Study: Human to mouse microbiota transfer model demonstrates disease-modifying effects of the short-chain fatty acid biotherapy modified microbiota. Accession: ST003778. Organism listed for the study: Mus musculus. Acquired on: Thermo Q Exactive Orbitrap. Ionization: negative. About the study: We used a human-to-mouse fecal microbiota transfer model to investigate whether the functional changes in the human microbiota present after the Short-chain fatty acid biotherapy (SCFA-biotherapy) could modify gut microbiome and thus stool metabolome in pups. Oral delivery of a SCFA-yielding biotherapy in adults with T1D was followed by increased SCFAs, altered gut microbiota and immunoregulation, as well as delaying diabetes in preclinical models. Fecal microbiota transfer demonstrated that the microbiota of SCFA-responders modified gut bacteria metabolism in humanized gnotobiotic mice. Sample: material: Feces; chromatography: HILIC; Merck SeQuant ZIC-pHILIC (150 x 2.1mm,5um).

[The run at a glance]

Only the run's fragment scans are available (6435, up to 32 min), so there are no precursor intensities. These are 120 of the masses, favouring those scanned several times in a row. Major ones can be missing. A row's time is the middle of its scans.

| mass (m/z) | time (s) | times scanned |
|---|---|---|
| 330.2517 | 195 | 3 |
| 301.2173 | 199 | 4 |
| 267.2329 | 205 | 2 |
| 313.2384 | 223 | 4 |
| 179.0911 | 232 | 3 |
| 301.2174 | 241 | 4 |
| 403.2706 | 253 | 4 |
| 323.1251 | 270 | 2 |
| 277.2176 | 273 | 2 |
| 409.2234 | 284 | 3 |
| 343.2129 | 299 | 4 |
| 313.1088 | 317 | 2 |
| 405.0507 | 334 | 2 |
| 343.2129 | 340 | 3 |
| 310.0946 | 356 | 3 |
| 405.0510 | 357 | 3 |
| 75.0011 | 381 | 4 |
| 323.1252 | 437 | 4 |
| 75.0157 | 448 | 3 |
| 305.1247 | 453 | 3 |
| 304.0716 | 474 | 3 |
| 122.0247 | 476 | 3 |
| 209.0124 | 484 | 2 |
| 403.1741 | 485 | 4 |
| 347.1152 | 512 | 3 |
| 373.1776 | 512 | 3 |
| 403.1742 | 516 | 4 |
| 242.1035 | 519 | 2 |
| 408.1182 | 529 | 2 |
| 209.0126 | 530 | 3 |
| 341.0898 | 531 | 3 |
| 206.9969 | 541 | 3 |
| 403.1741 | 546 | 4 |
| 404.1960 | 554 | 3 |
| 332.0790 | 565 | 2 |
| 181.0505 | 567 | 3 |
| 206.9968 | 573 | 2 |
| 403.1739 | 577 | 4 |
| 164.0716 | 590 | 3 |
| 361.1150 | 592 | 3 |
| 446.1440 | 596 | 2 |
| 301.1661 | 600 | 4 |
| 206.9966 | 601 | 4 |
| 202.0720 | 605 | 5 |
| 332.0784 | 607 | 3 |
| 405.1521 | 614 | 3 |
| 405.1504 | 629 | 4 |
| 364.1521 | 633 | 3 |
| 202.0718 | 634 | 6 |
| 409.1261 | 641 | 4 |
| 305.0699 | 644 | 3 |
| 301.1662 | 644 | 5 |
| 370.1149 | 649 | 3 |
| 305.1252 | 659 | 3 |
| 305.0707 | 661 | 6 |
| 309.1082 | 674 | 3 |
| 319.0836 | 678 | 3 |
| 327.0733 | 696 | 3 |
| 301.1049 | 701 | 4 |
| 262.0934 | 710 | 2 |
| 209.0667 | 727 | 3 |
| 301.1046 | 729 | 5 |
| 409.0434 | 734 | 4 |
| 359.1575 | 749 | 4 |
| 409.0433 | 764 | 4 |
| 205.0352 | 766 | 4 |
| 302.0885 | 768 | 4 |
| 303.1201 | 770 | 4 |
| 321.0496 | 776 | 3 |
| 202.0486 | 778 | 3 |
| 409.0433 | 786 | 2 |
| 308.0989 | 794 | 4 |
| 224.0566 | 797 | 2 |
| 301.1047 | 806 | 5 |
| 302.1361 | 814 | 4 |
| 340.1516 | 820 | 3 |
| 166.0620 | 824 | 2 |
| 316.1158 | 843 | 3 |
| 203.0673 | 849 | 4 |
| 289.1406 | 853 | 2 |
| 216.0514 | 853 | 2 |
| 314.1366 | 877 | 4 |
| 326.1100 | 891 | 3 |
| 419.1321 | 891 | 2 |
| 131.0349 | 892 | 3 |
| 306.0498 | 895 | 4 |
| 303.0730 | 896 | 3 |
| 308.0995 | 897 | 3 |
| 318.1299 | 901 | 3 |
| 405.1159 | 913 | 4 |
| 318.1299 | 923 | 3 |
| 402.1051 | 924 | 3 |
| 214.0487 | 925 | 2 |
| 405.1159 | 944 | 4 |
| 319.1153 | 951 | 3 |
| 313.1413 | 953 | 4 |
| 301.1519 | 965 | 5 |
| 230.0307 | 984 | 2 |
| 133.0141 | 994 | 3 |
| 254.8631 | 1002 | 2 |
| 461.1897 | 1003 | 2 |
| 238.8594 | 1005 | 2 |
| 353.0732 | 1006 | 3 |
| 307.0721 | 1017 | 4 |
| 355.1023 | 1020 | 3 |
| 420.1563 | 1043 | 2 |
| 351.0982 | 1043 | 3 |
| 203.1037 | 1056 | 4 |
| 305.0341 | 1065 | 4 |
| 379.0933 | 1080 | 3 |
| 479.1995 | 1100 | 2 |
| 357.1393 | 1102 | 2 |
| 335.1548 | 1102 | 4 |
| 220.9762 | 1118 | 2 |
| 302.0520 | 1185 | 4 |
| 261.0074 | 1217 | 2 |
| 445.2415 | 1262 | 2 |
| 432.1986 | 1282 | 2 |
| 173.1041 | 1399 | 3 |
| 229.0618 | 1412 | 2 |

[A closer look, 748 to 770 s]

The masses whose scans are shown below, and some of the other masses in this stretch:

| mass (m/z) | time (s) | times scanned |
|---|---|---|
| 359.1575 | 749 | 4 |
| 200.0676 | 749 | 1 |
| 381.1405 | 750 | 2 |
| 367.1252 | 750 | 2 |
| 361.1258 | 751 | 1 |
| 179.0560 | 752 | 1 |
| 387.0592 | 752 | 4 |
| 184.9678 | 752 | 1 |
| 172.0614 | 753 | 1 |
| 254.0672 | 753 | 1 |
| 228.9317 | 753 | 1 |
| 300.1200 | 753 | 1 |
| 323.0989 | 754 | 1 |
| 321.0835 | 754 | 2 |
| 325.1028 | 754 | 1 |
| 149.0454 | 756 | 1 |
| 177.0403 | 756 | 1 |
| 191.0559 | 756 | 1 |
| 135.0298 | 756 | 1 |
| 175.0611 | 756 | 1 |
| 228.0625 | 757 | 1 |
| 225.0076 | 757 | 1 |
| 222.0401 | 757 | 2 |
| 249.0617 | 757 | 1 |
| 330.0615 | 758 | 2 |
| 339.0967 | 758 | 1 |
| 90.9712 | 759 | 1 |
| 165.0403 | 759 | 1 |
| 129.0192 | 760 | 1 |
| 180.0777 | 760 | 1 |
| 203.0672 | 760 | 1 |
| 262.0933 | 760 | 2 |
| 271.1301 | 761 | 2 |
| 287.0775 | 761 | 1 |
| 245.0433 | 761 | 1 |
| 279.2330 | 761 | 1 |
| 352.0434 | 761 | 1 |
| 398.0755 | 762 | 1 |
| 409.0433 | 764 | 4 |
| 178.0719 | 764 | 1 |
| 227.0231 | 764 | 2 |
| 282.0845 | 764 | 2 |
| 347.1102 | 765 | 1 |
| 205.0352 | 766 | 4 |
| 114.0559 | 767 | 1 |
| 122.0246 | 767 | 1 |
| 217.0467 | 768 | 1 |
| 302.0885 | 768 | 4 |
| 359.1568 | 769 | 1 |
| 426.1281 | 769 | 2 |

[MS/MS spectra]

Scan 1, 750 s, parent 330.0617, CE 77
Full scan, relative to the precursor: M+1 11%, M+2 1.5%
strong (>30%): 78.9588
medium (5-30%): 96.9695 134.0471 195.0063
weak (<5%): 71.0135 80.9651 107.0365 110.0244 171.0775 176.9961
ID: [M-H]- of C10H14N5O6P. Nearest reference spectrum Deoxyadenosine monophosphate, Nc1ncnc2c1ncn2C1CC(O)C(COP(=O)(O)O)O1; the fit is partial, so an isomer is as likely. Belongs to Nucleosides, nucleotides, and analogues / Purine nucleotides.
Peak formulas, by exact mass: m/z 195.0063 C5H8O6P-; m/z 134.0471 C5H4N5-; m/z 107.0365 C4H3N4-; m/z 96.9695 H2O4P-; m/z 78.9588 O3P-

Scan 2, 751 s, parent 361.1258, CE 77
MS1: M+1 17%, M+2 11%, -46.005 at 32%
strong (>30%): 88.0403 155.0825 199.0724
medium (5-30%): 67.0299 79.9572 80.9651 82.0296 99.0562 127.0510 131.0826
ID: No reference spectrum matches. Formula candidates: C15H25N2O4S2- 0.39; C14H21N2O9- 0.16. Mass differences fit C6H10O5 to 199.0724. By mass alone: 155.0825 C7H11N2O2-, 131.0826 C5H11N2O2-, 127.0510 C5H7N2O2-, 99.0562 C4H7N2O-, 88.0403 C3H6NO2-, 82.0296 C4H4NO-, 67.0299 C3H3N2-.

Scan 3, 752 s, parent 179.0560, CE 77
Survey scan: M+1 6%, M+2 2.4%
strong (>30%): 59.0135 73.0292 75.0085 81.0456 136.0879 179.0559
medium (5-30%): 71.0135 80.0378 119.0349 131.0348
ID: Composition C6H11O6-; not identified further. Confidence 1.00.
Peak formulas, by exact mass: m/z 179.0559 C6H11O6- (precursor); m/z 131.0348 C5H7O4-; m/z 119.0349 C4H7O4-; m/z 75.0085 C2H3O3-; m/z 73.0292 C3H5O2-; m/z 71.0135 C3H3O2-; m/z 59.0135 C2H3O2-

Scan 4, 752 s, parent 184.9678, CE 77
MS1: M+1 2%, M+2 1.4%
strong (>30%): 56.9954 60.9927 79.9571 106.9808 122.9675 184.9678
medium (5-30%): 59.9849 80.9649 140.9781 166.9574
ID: Reads as inorganic or metal-containing ion. Confidence 0.80.

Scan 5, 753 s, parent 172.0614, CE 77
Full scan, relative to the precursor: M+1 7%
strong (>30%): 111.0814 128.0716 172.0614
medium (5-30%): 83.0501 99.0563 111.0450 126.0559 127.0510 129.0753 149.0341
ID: Composition C7H10NO4-; not identified further. Confidence 0.97.
Peak formulas, by exact mass: m/z 172.0614 C7H10NO4- (precursor); m/z 128.0716 C6H10NO2-; m/z 126.0559 C6H8NO2-; m/z 111.0450 C6H7O2-; m/z 83.0501 C5H7O-

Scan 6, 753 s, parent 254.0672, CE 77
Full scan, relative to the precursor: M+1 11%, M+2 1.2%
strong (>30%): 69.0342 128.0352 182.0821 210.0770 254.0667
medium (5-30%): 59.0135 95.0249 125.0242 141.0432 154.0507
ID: Ion C11H12NO6-, likely [M-H]- of C11H13NO6; structure open. Confidence 0.90. Likely class: Carboxylic acids and derivatives.
Ranked candidates for C11H13NO6 [M-H]-: 2-[(2-methylfuran-3-carbonyl)amino]pentanedioic acid, Cc1occc1C(=O)NC(CCC(=O)O)C(=O)O 0.15; something else 0.85
Peak formulas, by exact mass: m/z 254.0667 C11H12NO6- (precursor); m/z 210.0770 C10H12NO4-; m/z 182.0821 C9H12NO3-; m/z 154.0507 C7H8NO3-; m/z 141.0432 C6H7NO3-•; m/z 128.0352 C5H6NO3-; m/z 125.0242 C6H5O3-; m/z 69.0342 C4H5O-; m/z 59.0135 C2H3O2-

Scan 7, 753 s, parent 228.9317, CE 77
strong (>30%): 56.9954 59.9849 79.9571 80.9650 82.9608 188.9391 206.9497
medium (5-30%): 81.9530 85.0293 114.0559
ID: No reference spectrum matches. No formula scored well. The spectrum may be mixed.

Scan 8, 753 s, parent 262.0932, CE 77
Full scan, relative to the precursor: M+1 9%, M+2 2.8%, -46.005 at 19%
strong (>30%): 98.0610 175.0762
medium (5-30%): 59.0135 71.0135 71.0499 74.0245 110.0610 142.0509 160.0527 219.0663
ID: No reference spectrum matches. No formula scored well. By mass alone: 142.0509 C6H8NO3-, 110.0610 C6H8NO-, 98.0610 C5H8NO-, 74.0245 C2H4NO2-, 71.0499 C4H7O-, 71.0135 C3H3O2-, 59.0135 C2H3O2-.

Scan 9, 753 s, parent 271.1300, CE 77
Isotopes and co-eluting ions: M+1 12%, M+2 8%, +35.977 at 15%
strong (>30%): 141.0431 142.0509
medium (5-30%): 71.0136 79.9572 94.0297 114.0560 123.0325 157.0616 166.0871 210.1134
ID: Ion C12H19N2O5-, likely [M-H]- of C12H20N2O5; structure open. Confidence 0.83.
Peak formulas, by exact mass: m/z 210.1134 C11H16NO3-; m/z 166.0871 C9H12NO2-; m/z 157.0616 C6H9N2O3-; m/z 142.0509 C6H8NO3-; m/z 141.0431 C6H7NO3-•; m/z 123.0325 C6H5NO2-•; m/z 114.0560 C5H8NO2-; m/z 94.0297 C5H4NO-; m/z 71.0136 C3H3O2-

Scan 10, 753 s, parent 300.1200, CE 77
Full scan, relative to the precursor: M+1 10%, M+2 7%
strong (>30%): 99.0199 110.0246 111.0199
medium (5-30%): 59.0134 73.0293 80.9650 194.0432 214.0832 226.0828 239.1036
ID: Tentative composition C12H18N3O6-. Confidence 0.77.
Peak formulas, by exact mass: m/z 239.1036 C11H15N2O4-; m/z 226.0828 C9H12N3O4-; m/z 214.0832 C8H12N3O4-; m/z 111.0199 C4H3N2O2-; m/z 110.0246 C5H4NO2-; m/z 99.0199 C3H3N2O2-; m/z 73.0293 C3H5O2-; m/z 59.0134 C2H3O2-

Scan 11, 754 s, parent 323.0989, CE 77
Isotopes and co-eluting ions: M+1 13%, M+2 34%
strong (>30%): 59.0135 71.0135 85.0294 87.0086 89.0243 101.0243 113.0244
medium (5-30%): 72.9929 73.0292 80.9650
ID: Ion C12H19O10-, likely [M-H]- of C12H20O10; structure open. Confidence 0.96. Likely class: Organooxygen compounds.
Peak formulas, by exact mass: m/z 113.0244 C5H5O3-; m/z 101.0243 C4H5O3-; m/z 89.0243 C3H5O3-; m/z 87.0086 C3H3O3-; m/z 85.0294 C4H5O2-; m/z 73.0292 C3H5O2-; m/z 72.9929 C2HO3-; m/z 71.0135 C3H3O2-; m/z 59.0135 C2H3O2-

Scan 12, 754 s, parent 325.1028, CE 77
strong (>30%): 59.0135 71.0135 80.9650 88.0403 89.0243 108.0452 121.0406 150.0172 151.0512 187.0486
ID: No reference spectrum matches. Formula candidates: C14H17N2O7- 0.19. By mass alone: 108.0452 C6H6NO-, 89.0243 C3H5O3-, 88.0403 C3H6NO2-, 71.0135 C3H3O2-, 59.0135 C2H3O2-. Commonly read as 89.0243 (lactate), though other structures fit.

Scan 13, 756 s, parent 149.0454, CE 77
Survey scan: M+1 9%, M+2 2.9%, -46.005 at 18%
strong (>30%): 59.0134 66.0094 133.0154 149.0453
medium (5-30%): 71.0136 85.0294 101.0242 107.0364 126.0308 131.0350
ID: Composition C5H9O5-; not identified further.

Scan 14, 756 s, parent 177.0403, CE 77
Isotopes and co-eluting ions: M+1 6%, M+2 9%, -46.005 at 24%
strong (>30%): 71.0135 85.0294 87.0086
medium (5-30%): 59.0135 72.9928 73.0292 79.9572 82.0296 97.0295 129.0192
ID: Composition C6H9O6-; not identified further. Confidence 1.00.
Peak formulas, by exact mass: m/z 129.0192 C5H5O4-; m/z 97.0295 C5H5O2-; m/z 87.0086 C3H3O3-; m/z 85.0294 C4H5O2-; m/z 73.0292 C3H5O2-; m/z 72.9928 C2HO3-; m/z 71.0135 C3H3O2-; m/z 59.0135 C2H3O2-

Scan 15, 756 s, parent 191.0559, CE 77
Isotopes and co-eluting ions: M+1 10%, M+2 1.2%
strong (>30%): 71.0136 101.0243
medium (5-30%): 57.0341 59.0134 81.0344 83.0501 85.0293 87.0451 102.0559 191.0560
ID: Ion C7H11O6-, likely [M-H]- of C7H12O6; structure open. Confidence 0.98.
Ranked candidates for C7H12O6 [M-H]-: O=C(O)CC1OC(CO)C(O)C1O 0.05; 2-(3,4,5-trihydroxyoxan-2-yl)acetic acid, O=C(O)CC1OCC(O)C(O)C1O 0.05; something else 0.90
Peak formulas, by exact mass: m/z 191.0560 C7H11O6- (precursor); m/z 101.0243 C4H5O3-; m/z 87.0451 C4H7O2-; m/z 85.0293 C4H5O2-; m/z 83.0501 C5H7O-; m/z 81.0344 C5H5O-; m/z 71.0136 C3H3O2-; m/z 59.0134 C2H3O2-; m/z 57.0341 C3H5O-

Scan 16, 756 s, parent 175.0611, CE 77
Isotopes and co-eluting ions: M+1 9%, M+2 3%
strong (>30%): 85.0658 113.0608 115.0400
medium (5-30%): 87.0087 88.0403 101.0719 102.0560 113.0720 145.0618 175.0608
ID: Level 3: C7H12O5 | [M-H]- | 2-Isopropylmalic acid or isomer | OC(CC(=O)O)(C(=O)O)C(C)C. Belongs to Fatty Acyls.
Peak formulas, by exact mass: m/z 175.0608 C7H11O5- (precursor); m/z 115.0400 C5H7O3-; m/z 113.0608 C6H9O2-; m/z 85.0658 C5H9O-

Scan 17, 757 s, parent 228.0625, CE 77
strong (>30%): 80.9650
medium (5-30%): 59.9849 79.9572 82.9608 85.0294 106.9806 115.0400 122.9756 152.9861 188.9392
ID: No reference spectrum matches. No formula scored well. By mass alone: 115.0400 C5H7O3-, 85.0294 C4H5O2-. The spectrum may be mixed.

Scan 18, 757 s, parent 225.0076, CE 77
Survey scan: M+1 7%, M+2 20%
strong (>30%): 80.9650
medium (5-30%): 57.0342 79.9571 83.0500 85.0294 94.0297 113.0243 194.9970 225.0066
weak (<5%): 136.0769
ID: Ion C6H9O7S-, likely [M-H]- of C6H10O7S; structure open. Confidence 0.97.
Peak formulas, by exact mass: m/z 225.0066 C6H9O7S- (precursor); m/z 194.9970 C5H7O6S-; m/z 113.0243 C5H5O3-; m/z 85.0294 C4H5O2-; m/z 83.0500 C5H7O-; m/z 80.9650 HO3S-; m/z 57.0342 C3H5O-

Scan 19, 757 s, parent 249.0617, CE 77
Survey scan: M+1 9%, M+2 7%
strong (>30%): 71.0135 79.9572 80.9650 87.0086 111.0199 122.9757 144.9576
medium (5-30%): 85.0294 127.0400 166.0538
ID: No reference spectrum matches. No formula scored well. Mass differences fit C6H10O5 to 87.0086. By mass alone: 127.0400 C6H7O3-, 111.0199 C4H3N2O2-, 87.0086 C3H3O3-, 85.0294 C4H5O2-, 71.0135 C3H3O2-.

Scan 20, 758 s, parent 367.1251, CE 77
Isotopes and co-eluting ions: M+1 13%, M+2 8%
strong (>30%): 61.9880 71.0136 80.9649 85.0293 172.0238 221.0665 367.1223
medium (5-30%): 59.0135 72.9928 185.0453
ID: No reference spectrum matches. Formula candidates: C15H19N4O7- 0.27. Mass differences fit C6H10O4 to 221.0665. By mass alone: 85.0293 C4H5O2-, 72.9928 C2HO3-, 71.0136 C3H3O2-, 59.0135 C2H3O2-.

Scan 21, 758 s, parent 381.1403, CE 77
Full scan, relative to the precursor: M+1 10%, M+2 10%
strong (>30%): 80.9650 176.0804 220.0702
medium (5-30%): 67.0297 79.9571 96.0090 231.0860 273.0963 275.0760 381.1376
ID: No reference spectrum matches. No formula scored well. By mass alone: 96.0090 C4H2NO2-, 67.0297 C3H3N2-.

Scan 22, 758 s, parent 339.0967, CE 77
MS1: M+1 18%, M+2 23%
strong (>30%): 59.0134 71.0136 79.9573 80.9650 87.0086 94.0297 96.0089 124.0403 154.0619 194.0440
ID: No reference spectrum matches. No formula scored well. By mass alone: 154.0619 C6H8N3O2-, 124.0403 C6H6NO2-, 96.0089 C4H2NO2-, 94.0297 C5H4NO-, 87.0086 C3H3O3-, 71.0136 C3H3O2-, 59.0134 C2H3O2-.

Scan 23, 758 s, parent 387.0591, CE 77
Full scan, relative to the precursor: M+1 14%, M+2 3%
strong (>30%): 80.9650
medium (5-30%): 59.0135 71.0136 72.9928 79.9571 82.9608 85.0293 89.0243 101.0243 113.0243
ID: Ion C12H19O12S-, likely [M-H]- of C12H20O12S; structure open. Confidence 0.86.
Peak formulas, by exact mass: m/z 113.0243 C5H5O3-; m/z 101.0243 C4H5O3-; m/z 89.0243 C3H5O3-; m/z 85.0293 C4H5O2-; m/z 80.9650 HO3S-; m/z 72.9928 C2HO3-; m/z 71.0136 C3H3O2-; m/z 59.0135 C2H3O2-

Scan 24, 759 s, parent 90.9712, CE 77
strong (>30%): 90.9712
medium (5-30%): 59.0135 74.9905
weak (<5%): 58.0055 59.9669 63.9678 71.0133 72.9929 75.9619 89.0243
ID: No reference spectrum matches. No formula scored well.

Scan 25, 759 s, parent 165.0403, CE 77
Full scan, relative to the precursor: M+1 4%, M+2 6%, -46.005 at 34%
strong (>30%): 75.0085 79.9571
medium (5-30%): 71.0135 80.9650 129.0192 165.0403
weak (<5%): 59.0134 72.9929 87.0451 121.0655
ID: Composition C5H9O6-; not identified further. Much of the strong signal is not assigned to this ion.

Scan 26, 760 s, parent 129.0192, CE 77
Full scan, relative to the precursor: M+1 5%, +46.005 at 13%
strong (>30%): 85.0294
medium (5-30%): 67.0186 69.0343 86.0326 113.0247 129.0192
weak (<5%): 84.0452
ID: Ion C5H5O4-, likely [M-H]- of C5H6O4; structure open. Confidence 0.96.
Ranked candidates for C5H6O4 [M-H]-: Itaconic acid, C=C(CC(=O)O)C(=O)O 0.38; O=C1CCC(C(=O)O)O1 0.07; 3-hydroxy-4-oxopent-2-enoic acid, CC(=O)C(O)=CC(=O)O 0.07; something else 0.48
Peak formulas, by exact mass: m/z 129.0192 C5H5O4- (precursor); m/z 85.0294 C4H5O2-; m/z 67.0186 C4H3O-

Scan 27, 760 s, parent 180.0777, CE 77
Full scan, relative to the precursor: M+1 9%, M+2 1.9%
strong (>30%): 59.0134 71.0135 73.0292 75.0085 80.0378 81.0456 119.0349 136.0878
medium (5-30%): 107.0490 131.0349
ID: Ion C8H10N3O2-, likely [M-H]- of C8H11N3O2; structure open. Confidence 0.78.
Peak formulas, by exact mass: m/z 136.0878 C7H10N3-; m/z 107.0490 C5H5N3-•; m/z 81.0456 C4H5N2-; m/z 80.0378 C4H4N2-•; m/z 73.0292 C3H5O2-; m/z 71.0135 C3H3O2-; m/z 59.0134 C2H3O2-

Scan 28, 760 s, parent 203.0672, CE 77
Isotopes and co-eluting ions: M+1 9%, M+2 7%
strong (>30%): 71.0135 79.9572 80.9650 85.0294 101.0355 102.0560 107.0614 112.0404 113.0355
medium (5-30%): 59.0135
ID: Tentative composition C7H11N2O5-. Confidence 0.60.
Ranked candidates for C7H12N2O5 [M-H]-: Trehalamine, N=C1NC2C(O1)C(O)C(O)C2(O)CO 0.18; O=C1NCC2C(O)C(O)C(O)C(O)N12 0.08; O=C1NCC2(N1)OC(CO)C(O)C2O 0.06; something else 0.68
Peak formulas, by exact mass: m/z 113.0355 C4H5N2O2-; m/z 112.0404 C5H6NO2-; m/z 107.0614 C6H7N2-; m/z 102.0560 C4H8NO2-; m/z 101.0355 C3H5N2O2-; m/z 85.0294 C4H5O2-; m/z 71.0135 C3H3O2-; m/z 59.0135 C2H3O2-

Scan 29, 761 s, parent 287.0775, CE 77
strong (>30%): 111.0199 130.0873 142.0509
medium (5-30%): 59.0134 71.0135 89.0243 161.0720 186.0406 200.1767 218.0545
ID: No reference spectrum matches. No formula scored well. By mass alone: 142.0509 C6H8NO3-, 111.0199 C4H3N2O2-, 89.0243 C3H5O3-, 71.0135 C3H3O2-, 59.0134 C2H3O2-. Commonly read as 89.0243 (lactate), though other structures fit. The spectrum may be mixed.

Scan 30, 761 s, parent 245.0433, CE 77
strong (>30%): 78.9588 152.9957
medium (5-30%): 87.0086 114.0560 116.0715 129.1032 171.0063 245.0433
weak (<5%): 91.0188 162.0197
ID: Composition C6H14O8P-; not identified further. Confidence 1.00.
Peak formulas, by exact mass: m/z 245.0433 C6H14O8P- (precursor); m/z 171.0063 C3H8O6P-; m/z 152.9957 C3H6O5P-; m/z 87.0086 C3H3O3-; m/z 78.9588 O3P-

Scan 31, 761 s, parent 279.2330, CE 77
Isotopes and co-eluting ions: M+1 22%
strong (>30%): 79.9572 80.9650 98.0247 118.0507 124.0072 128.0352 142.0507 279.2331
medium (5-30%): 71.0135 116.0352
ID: Ion C18H31O2-, likely [M-H]- of C18H32O2; structure open. Much of the strong signal is not assigned to this ion.

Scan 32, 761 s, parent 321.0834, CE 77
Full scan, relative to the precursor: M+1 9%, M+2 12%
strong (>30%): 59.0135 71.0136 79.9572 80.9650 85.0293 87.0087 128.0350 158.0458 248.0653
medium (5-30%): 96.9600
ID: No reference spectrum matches. No formula scored well. By mass alone: 158.0458 C6H8NO4-, 128.0350 C5H6NO3-, 87.0087 C3H3O3-, 85.0293 C4H5O2-, 71.0136 C3H3O2-, 59.0135 C2H3O2-.

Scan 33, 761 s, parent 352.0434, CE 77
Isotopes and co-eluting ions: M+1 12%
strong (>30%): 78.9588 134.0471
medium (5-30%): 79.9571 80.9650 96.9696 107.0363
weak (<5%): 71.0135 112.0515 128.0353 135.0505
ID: Elutes with scan 1, and the two masses fit one molecule, C10H14N5O6P, as [M-H]- there and [M+Na-2H]- here. [M+Na-2H]- of C10H14N5O6P; probably Deoxyadenosine monophosphate, Nc1ncnc2c1ncn2C1CC(O)C(COP(=O)(O)O)O1 or a near isomer. Confidence 0.79. Likely class: Purine nucleotides. Another ion of the same compound would help confirm this.
Peak formulas, by exact mass: m/z 107.0363 C4H3N4-; m/z 96.9696 H2O4P-; m/z 78.9588 O3P-; m/z 71.0135 C3H3O2-

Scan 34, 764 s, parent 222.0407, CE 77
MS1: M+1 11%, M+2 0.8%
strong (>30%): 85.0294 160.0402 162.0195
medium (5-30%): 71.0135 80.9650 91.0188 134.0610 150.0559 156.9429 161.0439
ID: Tentative composition C10H8NO5-. Confidence 0.79.
Peak formulas, by exact mass: m/z 160.0402 C9H6NO2-; m/z 150.0559 C8H8NO2-; m/z 134.0610 C8H8NO-; m/z 85.0294 C4H5O2-; m/z 71.0135 C3H3O2-

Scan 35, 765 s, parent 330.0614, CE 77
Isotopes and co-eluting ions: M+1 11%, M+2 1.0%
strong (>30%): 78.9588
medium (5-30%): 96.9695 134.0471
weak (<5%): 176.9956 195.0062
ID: Elutes with scan 33, and together they fit one molecule, C10H14N5O6P, as [M+Na-2H]- there and [M-H]- here. Putatively Deoxyadenosine monophosphate (C10H14N5O6P, [M-H]-): Nc1ncnc2c1ncn2C1CC(O)C(COP(=O)(O)O)O1. Compound class: Nucleosides, nucleotides, and analogues > Purine nucleotides.
Peak formulas, by exact mass: m/z 195.0062 C5H8O6P- (piece *C1CC(O)C(COP(=O)(O)O)O1); m/z 176.9956 C5H6O5P-; m/z 134.0471 C5H4N5- deprotonated adenine; m/z 96.9695 H2O4P- dihydrogen phosphate; m/z 78.9588 O3P- metaphosphate

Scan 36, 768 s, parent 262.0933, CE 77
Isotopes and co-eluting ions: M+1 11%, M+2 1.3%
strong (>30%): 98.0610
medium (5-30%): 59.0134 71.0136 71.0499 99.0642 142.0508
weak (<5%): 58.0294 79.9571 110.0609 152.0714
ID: Ion C10H16NO7-, likely [M-H]- of C10H17NO7; structure open. Confidence 0.99.
Peak formulas, by exact mass: m/z 152.0714 C8H10NO2-; m/z 142.0508 C6H8NO3-; m/z 110.0609 C6H8NO-; m/z 98.0610 C5H8NO-; m/z 71.0499 C4H7O-; m/z 71.0136 C3H3O2-; m/z 59.0134 C2H3O2-; m/z 58.0294 C2H4NO-

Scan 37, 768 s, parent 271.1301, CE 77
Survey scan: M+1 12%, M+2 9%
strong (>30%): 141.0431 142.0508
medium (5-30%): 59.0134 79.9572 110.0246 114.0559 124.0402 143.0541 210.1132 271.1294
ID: Ion C12H19N2O5-, likely [M-H]- of C12H20N2O5; structure open. Confidence 0.84.
Peak formulas, by exact mass: m/z 271.1294 C12H19N2O5- (precursor); m/z 210.1132 C11H16NO3-; m/z 142.0508 C6H8NO3-; m/z 141.0431 C6H7NO3-•; m/z 124.0402 C6H6NO2-; m/z 114.0559 C5H8NO2-; m/z 110.0246 C5H4NO2-; m/z 59.0134 C2H3O2-

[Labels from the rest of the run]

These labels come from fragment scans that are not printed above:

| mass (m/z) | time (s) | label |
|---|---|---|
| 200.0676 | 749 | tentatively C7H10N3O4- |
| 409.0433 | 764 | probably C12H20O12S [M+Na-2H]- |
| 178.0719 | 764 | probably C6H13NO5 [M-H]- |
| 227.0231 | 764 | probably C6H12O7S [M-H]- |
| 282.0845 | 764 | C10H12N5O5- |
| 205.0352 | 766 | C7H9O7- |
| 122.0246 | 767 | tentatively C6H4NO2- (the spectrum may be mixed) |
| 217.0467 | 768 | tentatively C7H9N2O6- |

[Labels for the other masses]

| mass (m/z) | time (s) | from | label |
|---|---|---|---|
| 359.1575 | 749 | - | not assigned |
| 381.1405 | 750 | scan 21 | not assigned |
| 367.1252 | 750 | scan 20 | not assigned |
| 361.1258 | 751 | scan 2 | not assigned |
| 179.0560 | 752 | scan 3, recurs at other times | C6H11O6- (perhaps background, or a peak's tail) |
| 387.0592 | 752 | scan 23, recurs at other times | probably C12H20O12S [M-H]- (perhaps background, or a peak's tail) |
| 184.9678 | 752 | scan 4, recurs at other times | probably an inorganic or metal-containing ion (perhaps background, or a peak's tail) |
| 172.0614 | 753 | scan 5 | C7H10NO4- |
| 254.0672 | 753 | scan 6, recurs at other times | probably C11H13NO6 [M-H]- (perhaps background, or a peak's tail) |
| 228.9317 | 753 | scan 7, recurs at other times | not assigned (perhaps background, or a peak's tail) |
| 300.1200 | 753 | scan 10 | tentatively C12H18N3O6- |
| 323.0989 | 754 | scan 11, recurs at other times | probably C12H20O10 [M-H]- (perhaps background, or a peak's tail) |
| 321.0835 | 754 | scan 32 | not assigned |
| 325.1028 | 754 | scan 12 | not assigned |
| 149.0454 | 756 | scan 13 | probably C5H9O5- |
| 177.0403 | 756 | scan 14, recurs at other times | C6H9O6- (perhaps background, or a peak's tail) |
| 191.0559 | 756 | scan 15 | probably C7H12O6 [M-H]- |
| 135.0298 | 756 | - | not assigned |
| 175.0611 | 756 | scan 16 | tentatively 2-Isopropylmalic acid or an isomer, C7H12O5 [M-H]- |
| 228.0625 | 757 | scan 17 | not assigned |
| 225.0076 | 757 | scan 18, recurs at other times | probably C6H10O7S [M-H]- (perhaps background, or a peak's tail) |
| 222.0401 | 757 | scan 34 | tentatively C10H8NO5- |
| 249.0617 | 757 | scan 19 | not assigned |
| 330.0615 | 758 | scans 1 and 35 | putatively Deoxyadenosine monophosphate, C10H14N5O6P [M-H]- |
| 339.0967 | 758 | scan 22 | not assigned |
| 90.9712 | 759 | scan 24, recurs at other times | not assigned (perhaps background, or a peak's tail) |
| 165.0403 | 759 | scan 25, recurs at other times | probably C5H9O6- (the spectrum may be mixed) (perhaps background, or a peak's tail) |
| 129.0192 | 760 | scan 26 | probably C5H6O4 [M-H]- |
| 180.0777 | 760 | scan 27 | probably C8H11N3O2 [M-H]- |
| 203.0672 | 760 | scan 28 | tentatively C7H11N2O5- |
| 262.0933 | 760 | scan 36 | probably C10H17NO7 [M-H]- |
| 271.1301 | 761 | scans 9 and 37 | probably C12H20N2O5 [M-H]- |
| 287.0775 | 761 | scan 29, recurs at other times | not assigned (perhaps background, or a peak's tail) |
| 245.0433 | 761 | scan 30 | C6H14O8P- |
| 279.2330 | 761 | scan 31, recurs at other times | probably C18H32O2 [M-H]- (the spectrum may be mixed) (perhaps background, or a peak's tail) |
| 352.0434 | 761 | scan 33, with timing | probably [M+Na-2H]- of the molecule that gives 330.0615 (putatively Deoxyadenosine monophosphate) |
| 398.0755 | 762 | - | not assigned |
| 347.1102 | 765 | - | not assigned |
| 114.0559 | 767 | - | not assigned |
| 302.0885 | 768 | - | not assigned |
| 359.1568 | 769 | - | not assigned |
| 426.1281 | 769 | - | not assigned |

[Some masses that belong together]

- At 758 s, 2 masses probably come from one molecule, putatively Deoxyadenosine monophosphate (C10H14N5O6P): 330.0615 [M-H]- and 352.0434 [M+Na-2H]-.